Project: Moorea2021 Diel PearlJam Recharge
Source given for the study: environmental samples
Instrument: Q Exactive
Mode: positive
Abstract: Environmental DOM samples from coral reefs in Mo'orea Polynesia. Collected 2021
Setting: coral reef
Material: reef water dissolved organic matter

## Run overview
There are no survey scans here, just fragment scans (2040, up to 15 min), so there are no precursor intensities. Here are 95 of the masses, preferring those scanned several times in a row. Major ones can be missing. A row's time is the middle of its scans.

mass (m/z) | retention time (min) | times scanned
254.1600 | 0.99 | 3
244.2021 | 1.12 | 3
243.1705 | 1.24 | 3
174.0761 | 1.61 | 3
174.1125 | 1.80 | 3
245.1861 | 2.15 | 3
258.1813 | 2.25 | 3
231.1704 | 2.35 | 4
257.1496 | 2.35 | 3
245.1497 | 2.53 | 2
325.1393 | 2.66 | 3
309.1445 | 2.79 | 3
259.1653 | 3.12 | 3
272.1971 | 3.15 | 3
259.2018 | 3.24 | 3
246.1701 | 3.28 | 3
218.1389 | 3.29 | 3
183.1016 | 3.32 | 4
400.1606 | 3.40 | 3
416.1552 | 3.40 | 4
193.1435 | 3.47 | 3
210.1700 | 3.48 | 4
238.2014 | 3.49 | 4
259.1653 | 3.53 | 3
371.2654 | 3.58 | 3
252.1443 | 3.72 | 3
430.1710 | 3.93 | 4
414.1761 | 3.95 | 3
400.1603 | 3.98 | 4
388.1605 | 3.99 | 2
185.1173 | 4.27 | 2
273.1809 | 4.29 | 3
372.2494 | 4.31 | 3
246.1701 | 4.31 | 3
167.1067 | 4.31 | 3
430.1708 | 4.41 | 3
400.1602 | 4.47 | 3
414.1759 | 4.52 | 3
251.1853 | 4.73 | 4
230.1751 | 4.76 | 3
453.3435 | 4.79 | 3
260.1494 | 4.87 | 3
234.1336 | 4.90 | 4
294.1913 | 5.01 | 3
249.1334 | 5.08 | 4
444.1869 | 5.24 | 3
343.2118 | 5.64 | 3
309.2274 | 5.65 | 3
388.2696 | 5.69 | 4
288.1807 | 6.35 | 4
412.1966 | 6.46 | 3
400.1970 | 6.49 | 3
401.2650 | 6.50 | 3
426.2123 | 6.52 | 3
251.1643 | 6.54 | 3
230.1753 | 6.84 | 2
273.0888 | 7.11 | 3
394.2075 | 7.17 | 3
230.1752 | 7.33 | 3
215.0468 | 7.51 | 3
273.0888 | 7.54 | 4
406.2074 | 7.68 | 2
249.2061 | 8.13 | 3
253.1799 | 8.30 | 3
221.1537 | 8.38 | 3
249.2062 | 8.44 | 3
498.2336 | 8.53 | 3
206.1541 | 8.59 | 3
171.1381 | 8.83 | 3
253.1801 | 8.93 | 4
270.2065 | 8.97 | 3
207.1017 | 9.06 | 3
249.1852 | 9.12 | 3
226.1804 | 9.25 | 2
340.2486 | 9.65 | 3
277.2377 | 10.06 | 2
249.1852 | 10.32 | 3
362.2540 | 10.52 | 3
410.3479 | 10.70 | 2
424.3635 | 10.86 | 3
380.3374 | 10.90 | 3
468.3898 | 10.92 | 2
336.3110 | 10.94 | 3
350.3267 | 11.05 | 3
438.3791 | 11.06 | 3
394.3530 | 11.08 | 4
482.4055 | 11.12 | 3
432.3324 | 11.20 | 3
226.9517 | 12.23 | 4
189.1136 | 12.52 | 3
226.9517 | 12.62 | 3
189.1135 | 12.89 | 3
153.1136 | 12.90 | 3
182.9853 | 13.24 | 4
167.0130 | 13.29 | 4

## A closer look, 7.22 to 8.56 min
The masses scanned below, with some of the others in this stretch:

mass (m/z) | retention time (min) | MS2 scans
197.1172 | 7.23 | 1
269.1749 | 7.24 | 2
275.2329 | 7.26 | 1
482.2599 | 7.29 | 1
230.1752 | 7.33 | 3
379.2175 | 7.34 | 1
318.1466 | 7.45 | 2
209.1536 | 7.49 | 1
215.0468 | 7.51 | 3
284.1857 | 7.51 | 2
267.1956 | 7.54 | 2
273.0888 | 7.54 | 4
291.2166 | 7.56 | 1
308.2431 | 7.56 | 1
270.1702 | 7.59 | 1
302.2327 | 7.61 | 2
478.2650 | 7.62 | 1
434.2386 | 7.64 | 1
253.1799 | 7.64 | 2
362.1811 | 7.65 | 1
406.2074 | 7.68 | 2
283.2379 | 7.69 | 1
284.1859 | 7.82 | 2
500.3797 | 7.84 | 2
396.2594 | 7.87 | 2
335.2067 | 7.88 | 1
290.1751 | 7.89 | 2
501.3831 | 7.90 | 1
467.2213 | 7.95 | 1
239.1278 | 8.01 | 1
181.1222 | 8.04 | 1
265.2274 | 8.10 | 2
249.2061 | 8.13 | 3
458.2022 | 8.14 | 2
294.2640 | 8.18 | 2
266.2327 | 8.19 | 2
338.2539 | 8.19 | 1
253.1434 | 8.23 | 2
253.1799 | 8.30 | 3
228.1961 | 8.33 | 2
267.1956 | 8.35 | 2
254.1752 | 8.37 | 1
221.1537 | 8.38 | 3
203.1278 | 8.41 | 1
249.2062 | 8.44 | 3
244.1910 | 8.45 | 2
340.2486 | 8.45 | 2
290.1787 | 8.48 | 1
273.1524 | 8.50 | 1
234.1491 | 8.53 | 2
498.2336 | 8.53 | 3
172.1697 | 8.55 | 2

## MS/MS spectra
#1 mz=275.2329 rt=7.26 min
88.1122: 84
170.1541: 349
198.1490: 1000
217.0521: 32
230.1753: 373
Tentative composition C14H31N2O3+.
Annotated peaks:
  88.1122 C5H14N+
  170.1541 C10H20NO+
  198.1490 C11H20NO2+
  230.1753 C12H24NO3+ loss of C2H7N
Structure candidates for C14H27NO3 [M+NH4]+, most likely first:
  7-(heptylamino)-7-oxoheptanoic acid, CCCCCCCNC(=O)CCCCCC(=O)O: 0.42
  8-(hexylamino)-8-oxooctanoic acid, CCCCCCNC(=O)CCCCCCC(=O)O: 0.07
  not listed: 0.51

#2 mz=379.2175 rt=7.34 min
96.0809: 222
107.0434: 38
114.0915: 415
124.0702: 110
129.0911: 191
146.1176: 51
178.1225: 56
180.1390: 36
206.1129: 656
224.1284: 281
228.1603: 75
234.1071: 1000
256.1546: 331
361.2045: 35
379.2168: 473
By mass alone: 146.1176 C7H16NO2+, 129.0911 C7H13O2+, 114.0915 C6H12NO+, 96.0809 C6H10N+. Formula: undetermined. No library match.

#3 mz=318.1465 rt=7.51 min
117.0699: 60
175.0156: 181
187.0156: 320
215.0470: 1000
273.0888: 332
Losses from the precursor: C2H7N to 273.0888. Candidate ion formulas, none certain: C14H25NO5P+, score 0.80. The first would be C14H24NO5P as [M+H]+. If C14H25NO5P+: assigned product ions: 273.0888 C12H18O5P+, 215.0470 C9H12O4P+, 187.0156 C7H8O4P+, 175.0156 C6H8O4P+, 117.0699 C9H9+. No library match.

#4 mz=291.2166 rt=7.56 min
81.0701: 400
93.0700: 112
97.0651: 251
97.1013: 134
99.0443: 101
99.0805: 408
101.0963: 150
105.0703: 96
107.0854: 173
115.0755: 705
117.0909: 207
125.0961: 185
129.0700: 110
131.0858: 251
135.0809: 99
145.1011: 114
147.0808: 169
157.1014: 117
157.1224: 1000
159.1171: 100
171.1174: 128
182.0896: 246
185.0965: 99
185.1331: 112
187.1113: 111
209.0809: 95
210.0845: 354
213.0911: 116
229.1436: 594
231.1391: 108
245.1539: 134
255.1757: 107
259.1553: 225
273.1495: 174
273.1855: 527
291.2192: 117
Ion C15H31O5+, likely [M+H]+ of C15H30O5; structure open. This scan alone may not settle the call.
Annotated peaks:
  81.0701 C6H9+
  93.0700 C7H9+
  97.0651 C6H9O+
  97.1013 C7H13+
  99.0443 C5H7O2+
  99.0805 C6H11O+
  101.0963 C6H13O+
  105.0703 C8H9+
  107.0854 C8H11+
  115.0755 C6H11O2+
  117.0909 C6H13O2+
  125.0961 C8H13O+
  129.0700 C10H9+
  131.0858 C10H11+
  135.0809 C9H11O+
  145.1011 C11H13+
  147.0808 C10H11O+
  157.1014 C12H13+
  157.1224 C9H17O2+
  159.1171 C12H15+
  229.1436 C12H21O4+
  291.2192 precursor
Structure candidates for C15H30O5 [M+H]+, most likely first:
  C=CCOCC(C)OCC(C)OCC(C)OCC(C)O: 0.29
  C=CCOCC(CC)(CO)COCC(CC)(CO)CO: 0.21
  not listed: 0.50

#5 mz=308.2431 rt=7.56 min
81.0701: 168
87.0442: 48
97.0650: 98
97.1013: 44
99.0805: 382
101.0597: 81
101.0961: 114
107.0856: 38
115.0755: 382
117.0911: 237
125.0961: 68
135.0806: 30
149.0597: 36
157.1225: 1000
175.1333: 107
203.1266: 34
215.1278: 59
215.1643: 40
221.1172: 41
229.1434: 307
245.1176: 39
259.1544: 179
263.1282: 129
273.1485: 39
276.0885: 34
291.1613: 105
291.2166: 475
Appears at about the same time as scan 4, and the two masses fit one molecule, C15H30O5, as [M+H]+ there and [M+NH4]+ here. That would make the ion C15H34NO5+.
Annotated peaks:
  81.0701 C6H9+
  87.0442 C4H7O2+
  97.0650 C6H9O+
  97.1013 C7H13+
  99.0805 C6H11O+
  101.0597 C5H9O2+
  101.0961 C6H13O+
  115.0755 C6H11O2+
  117.0911 C6H13O2+
  125.0961 C8H13O+
  157.1225 C9H17O2+
  175.1333 C9H19O3+
  291.2166 C15H31O5+ loss of NH3

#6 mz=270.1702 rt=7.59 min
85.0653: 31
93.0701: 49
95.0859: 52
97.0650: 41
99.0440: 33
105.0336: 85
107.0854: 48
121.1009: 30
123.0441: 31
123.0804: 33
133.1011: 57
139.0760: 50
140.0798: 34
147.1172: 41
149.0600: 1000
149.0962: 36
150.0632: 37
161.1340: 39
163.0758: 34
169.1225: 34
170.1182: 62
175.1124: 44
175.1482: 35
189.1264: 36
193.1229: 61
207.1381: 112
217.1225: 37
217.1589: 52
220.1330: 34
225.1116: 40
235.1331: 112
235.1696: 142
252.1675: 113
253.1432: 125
Ion C14H24NO4+, likely [M+NH4]+ of C14H20O4; structure open.

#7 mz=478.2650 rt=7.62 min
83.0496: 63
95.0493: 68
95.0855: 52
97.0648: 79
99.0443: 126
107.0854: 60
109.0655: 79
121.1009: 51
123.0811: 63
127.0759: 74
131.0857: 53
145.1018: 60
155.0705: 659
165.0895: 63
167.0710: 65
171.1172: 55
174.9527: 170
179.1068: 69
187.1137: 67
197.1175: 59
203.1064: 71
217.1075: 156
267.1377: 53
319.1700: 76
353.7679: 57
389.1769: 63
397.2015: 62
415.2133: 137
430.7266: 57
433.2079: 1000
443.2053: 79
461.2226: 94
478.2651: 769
Losses from the precursor: C2H7N to 433.2079. By mass alone: 171.1172 C13H15+, 155.0705 C8H11O3+, 145.1018 C11H13+, 131.0857 C10H11+, 127.0759 C7H11O2+, 123.0811 C8H11O+, 121.1009 C9H13+, 107.0854 C8H11+, 99.0443 C5H7O2+, 97.0648 C6H9O+, 95.0855 C7H11+, 95.0493 C6H7O+, 83.0496 C5H7O+. Candidate ion formulas, none certain: C22H40NO10+, score 0.45. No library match.

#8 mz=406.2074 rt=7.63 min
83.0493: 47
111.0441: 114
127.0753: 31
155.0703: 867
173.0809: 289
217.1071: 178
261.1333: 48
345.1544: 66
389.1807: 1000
[M+NH4]+ of C18H28O9; best candidate, uncertain: 1,4,7,14,17-pentaoxacyclotricosane-8,13,18,23-tetrone, O=C1CCCCC(=O)OCCOC(=O)CCCCC(=O)OCCOCCO1. Likely class: Carboxylic acids and derivatives.
Annotated peaks:
  83.0493 C5H7O+
  111.0441 C6H7O2+
  155.0703 C8H11O3+
  173.0809 C8H13O4+
  217.1071 C10H17O5+
  261.1333 C12H21O6+
  345.1544 C16H25O8+ loss of C2H7NO
  389.1807 C18H29O9+ loss of NH3
Structure candidates for C18H28O9 [M+NH4]+, most likely first:
  1,4,7,14,17-pentaoxacyclotricosane-8,13,18,23-tetrone, O=C1CCCCC(=O)OCCOC(=O)CCCCC(=O)OCCOCCO1: 0.64
  not listed: 0.36

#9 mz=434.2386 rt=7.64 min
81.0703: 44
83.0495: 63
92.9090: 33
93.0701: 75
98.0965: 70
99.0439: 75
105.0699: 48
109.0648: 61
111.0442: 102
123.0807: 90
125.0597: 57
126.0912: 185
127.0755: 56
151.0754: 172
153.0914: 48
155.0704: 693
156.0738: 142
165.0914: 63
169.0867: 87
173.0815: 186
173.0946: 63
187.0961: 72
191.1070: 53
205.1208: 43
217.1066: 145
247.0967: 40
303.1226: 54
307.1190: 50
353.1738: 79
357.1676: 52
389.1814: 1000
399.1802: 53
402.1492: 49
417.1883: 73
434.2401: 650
Tentative composition C20H36NO9+.
Annotated peaks:
  81.0703 C6H9+
  83.0495 C5H7O+
  93.0701 C7H9+
  99.0439 C5H7O2+
  105.0699 C8H9+
  109.0648 C7H9O+
  111.0442 C6H7O2+
  123.0807 C8H11O+
  125.0597 C7H9O2+
  127.0755 C7H11O2+
  151.0754 C9H11O2+
  153.0914 C9H13O2+
  155.0704 C8H11O3+
  165.0914 C10H13O2+
  169.0867 C9H13O3+
  173.0815 C8H13O4+
  187.0961 C9H15O4+
  191.1070 C12H15O2+
  217.1066 C10H17O5+
  303.1226 C17H19O5+
  389.1814 C18H29O9+ loss of C2H7N
  434.2401 precursor

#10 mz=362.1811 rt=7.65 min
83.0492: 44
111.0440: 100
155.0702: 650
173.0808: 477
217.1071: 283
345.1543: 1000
[M+NH4]+ of C16H24O8; best candidate, uncertain: 1,4,11,14-tetraoxacycloicosane-5,10,15,20-tetrone, O=C1CCCCC(=O)OCCOC(=O)CCCCC(=O)OCCO1. Likely class: Carboxylic acids and derivatives.
Annotated peaks:
  83.0492 C5H7O+
  111.0440 C6H7O2+
  155.0702 C8H11O3+
  173.0808 C8H13O4+
  217.1071 C10H17O5+
  345.1543 C16H25O8+ loss of NH3
Structure candidates for C16H24O8 [M+NH4]+, most likely first:
  1,4,11,14-tetraoxacycloicosane-5,10,15,20-tetrone, O=C1CCCCC(=O)OCCOC(=O)CCCCC(=O)OCCO1: 0.54
  1,6,11,16-tetraoxacycloicosane-2,5,12,15-tetrone, O=C1CCC(=O)OCCCCOC(=O)CCC(=O)OCCCCO1: 0.03
  not listed: 0.43

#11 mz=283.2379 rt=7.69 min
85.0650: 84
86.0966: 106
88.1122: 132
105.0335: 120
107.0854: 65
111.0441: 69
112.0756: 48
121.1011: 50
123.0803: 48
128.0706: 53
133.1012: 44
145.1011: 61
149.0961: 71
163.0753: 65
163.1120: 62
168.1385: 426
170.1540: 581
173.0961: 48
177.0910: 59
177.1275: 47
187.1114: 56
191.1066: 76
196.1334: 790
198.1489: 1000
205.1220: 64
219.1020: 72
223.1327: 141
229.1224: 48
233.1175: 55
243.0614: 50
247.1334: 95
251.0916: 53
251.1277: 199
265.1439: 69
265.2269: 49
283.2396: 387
Ion C16H31N2O2+, likely [M+H]+ of C16H30N2O2; structure open.
Annotated peaks:
  85.0650 C5H9O+
  86.0966 C5H12N+
  88.1122 C5H14N+
  105.0335 C7H5O+
  107.0854 C8H11+
  111.0441 C6H7O2+
  112.0756 C6H10NO+
  121.1011 C9H13+
  123.0803 C8H11O+
  128.0706 C6H10NO2+
  133.1012 C10H13+
  145.1011 C11H13+
  149.0961 C10H13O+
  168.1385 C10H18NO+
  170.1540 C10H20NO+
  196.1334 C11H18NO2+ loss of C5H13N
  198.1489 C11H20NO2+ loss of C5H11N
  265.2269 C16H29N2O+ loss of H2O
  283.2396 precursor

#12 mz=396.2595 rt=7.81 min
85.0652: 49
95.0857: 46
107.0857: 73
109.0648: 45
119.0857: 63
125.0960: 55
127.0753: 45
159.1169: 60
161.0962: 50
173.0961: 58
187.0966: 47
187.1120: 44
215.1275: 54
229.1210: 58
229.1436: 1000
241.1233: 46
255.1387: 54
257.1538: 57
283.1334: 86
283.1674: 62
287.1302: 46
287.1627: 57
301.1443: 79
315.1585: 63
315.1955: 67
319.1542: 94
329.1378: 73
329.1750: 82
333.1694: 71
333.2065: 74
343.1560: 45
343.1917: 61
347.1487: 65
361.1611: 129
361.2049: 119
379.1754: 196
Composition C18H38NO8+; not identified further. Some main peaks are unassigned, so the spectrum may be mixed.

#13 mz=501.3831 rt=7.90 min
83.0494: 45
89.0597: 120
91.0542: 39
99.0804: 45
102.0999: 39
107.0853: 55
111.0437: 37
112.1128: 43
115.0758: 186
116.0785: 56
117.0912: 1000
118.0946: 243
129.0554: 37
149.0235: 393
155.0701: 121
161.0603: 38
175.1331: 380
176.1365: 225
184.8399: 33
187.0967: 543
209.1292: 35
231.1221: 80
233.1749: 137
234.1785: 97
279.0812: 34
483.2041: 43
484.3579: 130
Likely PPG (8), CC(O)COC(C)COC(C)COC(C)COC(C)COC(C)COC(C)COC(C)CO (C24H50O9, [M+NH4]+). Likely class: Organooxygen compounds. The selected precursor is its M+1 isotope peak.

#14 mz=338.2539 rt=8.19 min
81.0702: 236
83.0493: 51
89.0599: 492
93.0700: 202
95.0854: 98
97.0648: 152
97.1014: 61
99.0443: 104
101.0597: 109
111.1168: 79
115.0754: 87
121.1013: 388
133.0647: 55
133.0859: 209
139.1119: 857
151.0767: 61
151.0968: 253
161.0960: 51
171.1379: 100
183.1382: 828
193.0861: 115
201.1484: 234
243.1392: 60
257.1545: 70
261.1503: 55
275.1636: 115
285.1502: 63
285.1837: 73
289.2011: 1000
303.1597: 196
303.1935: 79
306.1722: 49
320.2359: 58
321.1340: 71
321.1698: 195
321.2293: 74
Candidate ion formulas, none certain: C16H36NO6+, score 0.83. The first would be C16H32O6 as [M+NH4]+. If C16H36NO6+: assigned ions: 289.2011 C15H29O5+, 183.1382 C11H19O2+, 171.1379 C10H19O2+, 161.0960 C11H13O+, 151.0968 C6H15O4+, 139.1119 C9H15O+, 133.0859 C6H13O3+, 133.0647 C9H9O+, 121.1013 C9H13+, 115.0754 C6H11O2+, 111.1168 C8H15+, 101.0597 C5H9O2+, 99.0443 C5H7O2+, 97.1014 C7H13+, 97.0648 C6H9O+, 95.0854 C7H11+, 93.0700 C7H9+, 89.0599 C4H9O2+, 83.0493 C5H7O+, 81.0702 C6H9+. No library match.

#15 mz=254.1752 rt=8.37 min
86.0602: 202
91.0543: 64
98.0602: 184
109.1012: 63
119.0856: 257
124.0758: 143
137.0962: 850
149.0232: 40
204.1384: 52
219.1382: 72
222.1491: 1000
Composition C14H24NO3+; not identified further.
Annotated peaks:
  86.0602 C4H8NO+
  91.0543 C7H7+
  98.0602 C5H8NO+
  109.1012 C8H13+
  119.0856 C9H11+
  124.0758 C7H10NO+
  137.0962 C9H13O+
  204.1384 C13H18NO+
  219.1382 C14H19O2+ loss of H2O + NH3
  222.1491 C13H20NO2+ loss of CH4O

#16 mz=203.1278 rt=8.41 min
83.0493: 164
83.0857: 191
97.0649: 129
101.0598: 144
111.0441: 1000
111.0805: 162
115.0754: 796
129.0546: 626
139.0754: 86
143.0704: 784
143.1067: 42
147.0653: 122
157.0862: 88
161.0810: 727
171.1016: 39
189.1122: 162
Ion C10H19O4+, likely [M+H]+ of C10H18O4; structure open. Likely class: Fatty Acyls.
Annotated peaks:
  83.0493 C5H7O+
  83.0857 C6H11+
  97.0649 C6H9O+
  101.0598 C5H9O2+
  111.0441 C6H7O2+
  111.0805 C7H11O+ loss of C3H8O3
  115.0754 C6H11O2+ loss of C4H8O2
  129.0546 C6H9O3+ loss of C4H10O
  139.0754 C8H11O2+
  143.0704 C7H11O3+ loss of C3H8O
  143.1067 C8H15O2+ loss of C2H4O2
  147.0653 C6H11O4+ loss of C4H8
  157.0862 C8H13O3+ loss of C2H6O
  161.0810 C7H13O4+ loss of C3H6
  189.1122 C9H17O4+ loss of CH2

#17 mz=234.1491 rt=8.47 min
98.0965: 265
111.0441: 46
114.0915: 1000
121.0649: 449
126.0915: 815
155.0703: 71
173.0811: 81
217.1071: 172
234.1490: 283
Composition C14H20NO2+; not identified further.
Annotated peaks:
  98.0965 C6H12N+
  111.0441 C6H7O2+
  114.0915 C6H12NO+
  121.0649 C8H9O+
  126.0915 C7H12NO+
  234.1490 precursor

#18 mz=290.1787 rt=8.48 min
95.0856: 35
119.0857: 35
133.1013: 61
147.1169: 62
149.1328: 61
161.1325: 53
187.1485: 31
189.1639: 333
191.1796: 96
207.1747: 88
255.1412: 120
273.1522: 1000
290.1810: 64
Ion C14H28NO3S+, likely [M+NH4]+ of C14H24O3S; structure open.
Annotated peaks:
  133.1013 C10H13+
  147.1169 C11H15+
  149.1328 C11H17+
  161.1325 C12H17+
  189.1639 C14H21+
  191.1796 C14H23+
  207.1747 C14H23O+
  255.1412 C14H23O2S+ loss of H2O + NH3
  273.1522 C14H25O3S+ loss of NH3
  290.1810 precursor

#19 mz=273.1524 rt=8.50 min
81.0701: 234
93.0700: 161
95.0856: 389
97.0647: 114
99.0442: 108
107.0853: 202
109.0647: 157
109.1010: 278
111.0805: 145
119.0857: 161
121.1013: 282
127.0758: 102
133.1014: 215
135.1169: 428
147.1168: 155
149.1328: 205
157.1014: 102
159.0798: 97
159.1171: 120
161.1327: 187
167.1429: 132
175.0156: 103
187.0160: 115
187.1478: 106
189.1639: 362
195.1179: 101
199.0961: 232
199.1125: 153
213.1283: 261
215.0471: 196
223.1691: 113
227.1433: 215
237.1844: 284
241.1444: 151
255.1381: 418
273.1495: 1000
Appears at about the same time as scan 18, and the two masses fit one molecule, C14H24O3S, as [M+NH4]+ there and [M+H]+ here. The ion is then C14H25O3S+.
Annotated peaks:
  81.0701 C6H9+
  93.0700 C7H9+
  95.0856 C7H11+
  97.0647 C6H9O+
  99.0442 C5H7O2+
  107.0853 C8H11+
  109.0647 C7H9O+
  109.1010 C8H13+
  111.0805 C7H11O+
  119.0857 C9H11+
  121.1013 C9H13+
  127.0758 C7H11O2+
  133.1014 C10H13+
  135.1169 C10H15+
  147.1168 C11H15+
  149.1328 C11H17+
  157.1014 C12H13+
  159.0798 C11H11O+
  159.1171 C12H15+
  161.1327 C12H17+
  167.1429 C11H19O+
  187.1478 C14H19+
  189.1639 C14H21+
  223.1691 C14H23O2+ loss of H2OS
  273.1495 precursor

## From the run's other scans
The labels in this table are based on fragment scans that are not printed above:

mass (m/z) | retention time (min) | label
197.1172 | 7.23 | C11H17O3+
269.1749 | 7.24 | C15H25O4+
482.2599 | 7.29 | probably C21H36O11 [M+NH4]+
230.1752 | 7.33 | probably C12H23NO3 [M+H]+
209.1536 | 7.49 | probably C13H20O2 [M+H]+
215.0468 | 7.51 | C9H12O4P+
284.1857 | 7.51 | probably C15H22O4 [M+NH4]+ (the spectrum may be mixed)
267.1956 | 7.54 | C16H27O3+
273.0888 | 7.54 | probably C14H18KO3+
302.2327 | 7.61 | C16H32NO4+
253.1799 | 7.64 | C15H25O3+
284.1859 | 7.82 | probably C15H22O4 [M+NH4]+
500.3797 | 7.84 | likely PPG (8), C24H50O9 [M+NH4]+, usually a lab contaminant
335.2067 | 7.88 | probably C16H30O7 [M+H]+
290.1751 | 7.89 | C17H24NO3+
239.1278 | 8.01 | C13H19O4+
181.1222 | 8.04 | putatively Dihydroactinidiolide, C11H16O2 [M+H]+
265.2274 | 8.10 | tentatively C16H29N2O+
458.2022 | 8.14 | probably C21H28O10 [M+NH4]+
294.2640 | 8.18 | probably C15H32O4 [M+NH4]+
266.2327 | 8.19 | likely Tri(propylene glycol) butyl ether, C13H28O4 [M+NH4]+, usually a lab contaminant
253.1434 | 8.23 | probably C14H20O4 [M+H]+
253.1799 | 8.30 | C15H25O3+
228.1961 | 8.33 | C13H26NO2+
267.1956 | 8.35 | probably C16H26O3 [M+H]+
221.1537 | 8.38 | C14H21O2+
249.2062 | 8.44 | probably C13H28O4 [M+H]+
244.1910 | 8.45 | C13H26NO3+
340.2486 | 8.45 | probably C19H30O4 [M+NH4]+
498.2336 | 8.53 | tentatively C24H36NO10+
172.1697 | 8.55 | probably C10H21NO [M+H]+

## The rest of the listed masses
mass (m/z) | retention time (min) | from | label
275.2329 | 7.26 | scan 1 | tentatively C14H31N2O3+
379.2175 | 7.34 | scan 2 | unknown
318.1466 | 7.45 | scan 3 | unknown
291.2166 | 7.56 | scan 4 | probably C15H30O5 [M+H]+
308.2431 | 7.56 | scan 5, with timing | probably [M+NH4]+ of the molecule that gives 291.2166 (C15H30O5)
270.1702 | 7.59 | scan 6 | probably C14H20O4 [M+NH4]+
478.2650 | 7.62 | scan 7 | unknown
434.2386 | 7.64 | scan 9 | tentatively C20H36NO9+
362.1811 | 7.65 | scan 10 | tentatively 1,4,11,14-tetraoxacycloicosane-5,10,15,20-tetrone, C16H24O8 [M+NH4]+, usually a lab contaminant
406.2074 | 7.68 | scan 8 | tentatively 1,4,7,14,17-pentaoxacyclotricosane-8,13,18,23-tetrone, C18H28O9 [M+NH4]+, usually a lab contaminant
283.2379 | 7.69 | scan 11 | probably C16H30N2O2 [M+H]+
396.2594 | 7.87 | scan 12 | probably C18H38NO8+ (the spectrum may be mixed)
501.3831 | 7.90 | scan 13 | perhaps an isotope peak of C24H54NO9+
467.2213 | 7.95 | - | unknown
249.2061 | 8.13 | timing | probably [M+H]+ of the molecule that gives 266.2327 (likely Tri(propylene glycol) butyl ether), usually a lab contaminant
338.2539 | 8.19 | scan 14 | unknown
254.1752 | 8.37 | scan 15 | C14H24NO3+
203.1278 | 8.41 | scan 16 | probably C10H18O4 [M+H]+
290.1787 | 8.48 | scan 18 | probably C14H24O3S [M+NH4]+
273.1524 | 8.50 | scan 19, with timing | probably [M+H]+ of the molecule that gives 290.1787 (C14H24O3S)
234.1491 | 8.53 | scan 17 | C14H20NO2+

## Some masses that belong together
- At 7.56 min, 2 masses probably come from one molecule, C15H30O5: 291.2166 [M+H]+ and 308.2431 [M+NH4]+.
- At 8.19 min, 2 masses probably come from one molecule, likely Tri(propylene glycol) butyl ether (C13H28O4), usually a lab contaminant: 266.2327 [M+NH4]+ and 249.2061 [M+H]+.
- At 8.48 min, 2 masses probably come from one molecule, C14H24O3S: 290.1787 [M+NH4]+ and 273.1524 [M+H]+.